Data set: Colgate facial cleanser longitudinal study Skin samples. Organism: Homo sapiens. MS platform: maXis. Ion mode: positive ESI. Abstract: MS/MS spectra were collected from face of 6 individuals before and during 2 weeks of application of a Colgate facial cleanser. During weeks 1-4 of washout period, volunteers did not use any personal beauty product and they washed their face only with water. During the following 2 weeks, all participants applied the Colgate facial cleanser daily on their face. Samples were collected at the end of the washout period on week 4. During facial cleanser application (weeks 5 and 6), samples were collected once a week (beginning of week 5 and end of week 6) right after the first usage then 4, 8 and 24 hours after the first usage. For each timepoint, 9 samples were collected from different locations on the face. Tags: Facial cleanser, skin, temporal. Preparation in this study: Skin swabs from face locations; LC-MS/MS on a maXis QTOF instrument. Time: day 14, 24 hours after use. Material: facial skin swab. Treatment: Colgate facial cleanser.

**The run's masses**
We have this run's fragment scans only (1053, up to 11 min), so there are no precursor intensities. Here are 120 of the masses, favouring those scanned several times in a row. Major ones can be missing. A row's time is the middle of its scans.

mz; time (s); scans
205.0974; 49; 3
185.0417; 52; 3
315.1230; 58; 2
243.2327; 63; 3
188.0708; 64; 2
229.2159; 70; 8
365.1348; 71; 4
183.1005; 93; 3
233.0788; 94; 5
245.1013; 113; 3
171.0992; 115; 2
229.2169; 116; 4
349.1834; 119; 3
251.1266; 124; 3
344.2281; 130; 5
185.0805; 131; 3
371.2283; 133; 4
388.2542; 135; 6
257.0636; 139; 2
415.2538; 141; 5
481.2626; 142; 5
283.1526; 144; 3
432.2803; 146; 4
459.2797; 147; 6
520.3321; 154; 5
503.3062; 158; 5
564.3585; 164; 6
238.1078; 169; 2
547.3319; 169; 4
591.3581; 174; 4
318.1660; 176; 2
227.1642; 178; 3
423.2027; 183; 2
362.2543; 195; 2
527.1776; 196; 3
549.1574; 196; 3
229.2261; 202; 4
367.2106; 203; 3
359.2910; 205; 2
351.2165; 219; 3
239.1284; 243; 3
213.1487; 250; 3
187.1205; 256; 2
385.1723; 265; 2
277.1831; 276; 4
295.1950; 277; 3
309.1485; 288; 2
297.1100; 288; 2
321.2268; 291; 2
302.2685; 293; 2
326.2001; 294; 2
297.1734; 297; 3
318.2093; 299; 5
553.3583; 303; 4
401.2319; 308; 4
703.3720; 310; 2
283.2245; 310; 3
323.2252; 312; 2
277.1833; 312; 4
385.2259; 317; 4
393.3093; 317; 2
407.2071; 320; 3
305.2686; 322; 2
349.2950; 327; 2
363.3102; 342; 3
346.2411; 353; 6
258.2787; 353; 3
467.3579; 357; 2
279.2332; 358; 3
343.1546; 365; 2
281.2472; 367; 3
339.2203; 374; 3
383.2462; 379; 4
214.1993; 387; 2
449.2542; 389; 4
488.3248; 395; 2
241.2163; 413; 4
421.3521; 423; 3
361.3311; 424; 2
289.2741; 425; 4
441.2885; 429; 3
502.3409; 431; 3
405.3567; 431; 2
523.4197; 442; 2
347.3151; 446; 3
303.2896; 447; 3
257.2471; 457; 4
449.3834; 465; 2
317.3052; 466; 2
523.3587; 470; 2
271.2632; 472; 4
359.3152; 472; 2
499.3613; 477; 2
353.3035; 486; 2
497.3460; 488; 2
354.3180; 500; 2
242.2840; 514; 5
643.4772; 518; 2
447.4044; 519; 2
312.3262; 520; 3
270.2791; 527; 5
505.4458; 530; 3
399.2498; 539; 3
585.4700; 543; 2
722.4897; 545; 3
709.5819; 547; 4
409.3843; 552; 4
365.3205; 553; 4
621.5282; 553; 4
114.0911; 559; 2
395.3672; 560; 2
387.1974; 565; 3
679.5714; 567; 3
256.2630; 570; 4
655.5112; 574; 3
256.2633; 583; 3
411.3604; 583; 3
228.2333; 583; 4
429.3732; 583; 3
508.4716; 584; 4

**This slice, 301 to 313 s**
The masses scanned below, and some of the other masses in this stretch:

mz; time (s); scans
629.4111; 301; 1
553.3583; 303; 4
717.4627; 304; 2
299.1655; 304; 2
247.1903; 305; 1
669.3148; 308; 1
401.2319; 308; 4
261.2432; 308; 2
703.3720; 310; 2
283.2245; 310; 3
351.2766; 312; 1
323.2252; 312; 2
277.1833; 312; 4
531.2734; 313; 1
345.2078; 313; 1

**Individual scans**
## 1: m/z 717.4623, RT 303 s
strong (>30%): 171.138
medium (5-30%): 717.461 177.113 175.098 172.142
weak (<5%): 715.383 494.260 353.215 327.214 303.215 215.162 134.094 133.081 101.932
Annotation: [M+H]+ of C34H68O15, probably CCCCCCCC(=O)OCCOCCOCCOCCOCCOCCOCCOCCOCCOCCOCCOCCOCCO. Confidence 0.71. Likely class: Fatty Acyls.
Possible structures for C34H68O15 [M+H]+ (probability):
CCCCCCCC(=O)OCCOCCOCCOCCOCCOCCOCCOCCOCCOCCOCCOCCOCCO 0.71
something else 0.29
Annotated peaks:
m/z 717.461 C34H69O15+ (precursor)
m/z 303.215 C16H31O5+ (piece *CCOCCOCCOCCOC(=O)CCCCCCC)
m/z 215.162 C12H23O3+ (piece *CCOCCOC(=O)CCCCCCC)
m/z 177.113 C8H17O4+ (piece *CCOCCOCCOCCO)
m/z 171.138 C10H19O2+ (piece *CCOC(=O)CCCCCCC)

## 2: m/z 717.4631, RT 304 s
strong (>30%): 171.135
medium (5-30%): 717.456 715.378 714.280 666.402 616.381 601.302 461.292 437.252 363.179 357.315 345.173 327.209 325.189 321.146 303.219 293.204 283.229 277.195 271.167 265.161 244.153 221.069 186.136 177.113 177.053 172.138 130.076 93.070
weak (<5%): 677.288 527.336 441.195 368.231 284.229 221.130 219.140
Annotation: Best ion formula, uncertain: C34H69O15+. A better scan would help confirm this. Much of the strong signal is not assigned to this ion.

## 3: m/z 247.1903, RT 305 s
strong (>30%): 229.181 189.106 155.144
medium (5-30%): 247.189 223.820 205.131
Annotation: Probably MG 10:0, C13H26O4, as [M+H]+. Confidence 0.80.
Annotated peaks:
m/z 247.189 C13H27O4+ (precursor)
m/z 229.181 C13H25O3+ (H2O lost)
m/z 155.144 C10H19O+ (C3H8O3 lost)

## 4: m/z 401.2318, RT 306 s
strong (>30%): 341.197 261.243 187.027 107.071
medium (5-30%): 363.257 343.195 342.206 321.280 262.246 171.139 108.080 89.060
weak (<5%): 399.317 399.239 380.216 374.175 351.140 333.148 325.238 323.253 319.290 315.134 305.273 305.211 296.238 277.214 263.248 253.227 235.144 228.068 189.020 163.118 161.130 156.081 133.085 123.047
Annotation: Best ion formula, uncertain: C24H33O5+. A better scan would help confirm this. Much of the strong signal is not assigned to this ion.

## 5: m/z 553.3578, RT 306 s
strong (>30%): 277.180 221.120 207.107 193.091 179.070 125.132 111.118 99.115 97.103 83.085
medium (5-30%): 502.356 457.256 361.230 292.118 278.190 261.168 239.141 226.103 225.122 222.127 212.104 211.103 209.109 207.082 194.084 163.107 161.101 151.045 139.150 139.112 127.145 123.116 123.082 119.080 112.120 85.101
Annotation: The ion at 277.180 would be the monomer if this is a proton-bound dimer. Fragments with one fitting formula: 163.107 C6H15N2O3+, 139.112 C9H15O+, 125.132 C9H17+, 123.116 C9H15+, 111.118 C8H15+, 85.101 C6H13+, 83.085 C6H11+. Formula: undetermined. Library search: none.

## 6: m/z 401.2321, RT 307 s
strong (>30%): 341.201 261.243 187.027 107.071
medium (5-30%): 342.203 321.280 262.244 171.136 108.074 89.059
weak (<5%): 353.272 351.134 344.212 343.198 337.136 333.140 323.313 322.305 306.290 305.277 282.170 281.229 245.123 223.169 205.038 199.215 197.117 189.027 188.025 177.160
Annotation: Best ion formula, uncertain: C24H33O5+. A better scan would help confirm this. Much of the strong signal is not assigned to this ion.

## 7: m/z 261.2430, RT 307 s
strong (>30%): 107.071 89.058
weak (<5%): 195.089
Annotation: Best ion formula, uncertain: C15H33O3+. Confidence 0.61.
Annotated peaks:
m/z 107.071 C4H11O3+

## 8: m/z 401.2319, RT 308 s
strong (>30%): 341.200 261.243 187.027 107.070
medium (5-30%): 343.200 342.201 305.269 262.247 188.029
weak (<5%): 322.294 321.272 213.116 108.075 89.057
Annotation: Best ion formula, uncertain: C24H33O5+. A better scan would help confirm this. Much of the strong signal is not assigned to this ion.

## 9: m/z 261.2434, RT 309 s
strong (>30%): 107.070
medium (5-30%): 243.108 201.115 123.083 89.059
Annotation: Best ion formula, uncertain: C15H33O3+. Confidence 0.57.
Annotated peaks:
m/z 107.070 C4H11O3+

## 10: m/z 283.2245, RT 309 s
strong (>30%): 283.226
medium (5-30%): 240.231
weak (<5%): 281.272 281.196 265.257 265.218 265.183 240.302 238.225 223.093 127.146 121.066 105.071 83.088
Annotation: The ion is C15H32NaO3+. This ion alone may not settle the call.

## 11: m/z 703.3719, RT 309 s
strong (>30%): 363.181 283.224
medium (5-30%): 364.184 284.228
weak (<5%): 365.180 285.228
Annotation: Best ion formula, uncertain: C30H64NaO12S2+. Confidence 0.86.

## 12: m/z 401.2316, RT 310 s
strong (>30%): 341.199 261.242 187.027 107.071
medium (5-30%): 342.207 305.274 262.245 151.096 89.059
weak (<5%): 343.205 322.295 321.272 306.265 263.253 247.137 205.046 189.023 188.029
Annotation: Best ion formula, uncertain: C24H33O5+. A better scan would help confirm this. Much of the strong signal is not assigned to this ion.

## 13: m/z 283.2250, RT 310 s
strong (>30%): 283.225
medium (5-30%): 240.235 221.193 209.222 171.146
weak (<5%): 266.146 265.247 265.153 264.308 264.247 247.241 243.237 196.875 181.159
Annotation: Best ion formula, uncertain: C15H32NaO3+. This ion alone may not settle the call.

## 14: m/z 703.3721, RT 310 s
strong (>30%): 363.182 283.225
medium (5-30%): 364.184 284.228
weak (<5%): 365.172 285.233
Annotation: Best ion formula, uncertain: C30H64NaO12S2+. Confidence 0.86.

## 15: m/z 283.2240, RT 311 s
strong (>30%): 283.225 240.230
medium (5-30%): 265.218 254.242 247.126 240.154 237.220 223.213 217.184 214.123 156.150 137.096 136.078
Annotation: Best ion formula, uncertain: C15H32NaO3+. This ion alone may not settle the call.

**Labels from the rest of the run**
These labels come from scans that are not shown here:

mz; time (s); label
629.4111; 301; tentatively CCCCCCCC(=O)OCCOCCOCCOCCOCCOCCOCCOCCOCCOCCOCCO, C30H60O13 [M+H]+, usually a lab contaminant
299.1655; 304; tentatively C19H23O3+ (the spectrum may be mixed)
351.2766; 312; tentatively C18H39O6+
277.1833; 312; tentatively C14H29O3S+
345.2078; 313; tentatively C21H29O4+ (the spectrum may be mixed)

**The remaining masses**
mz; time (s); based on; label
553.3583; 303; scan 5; not assigned
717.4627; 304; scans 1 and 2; likely CCCCCCCC(=O)OCCOCCOCCOCCOCCOCCOCCOCCOCCOCCOCCOCCOCCO, C34H68O15 [M+H]+, usually a lab contaminant
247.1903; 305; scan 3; likely MG 10:0, C13H26O4 [M+H]+
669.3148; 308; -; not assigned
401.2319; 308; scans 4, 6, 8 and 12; tentatively C24H33O5+ (the spectrum may be mixed)
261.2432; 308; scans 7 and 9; tentatively C15H33O3+, in a PEG-type series, so probably a contaminant
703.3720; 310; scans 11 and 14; tentatively C30H64NaO12S2+
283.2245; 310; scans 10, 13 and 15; probably C15H32NaO3+
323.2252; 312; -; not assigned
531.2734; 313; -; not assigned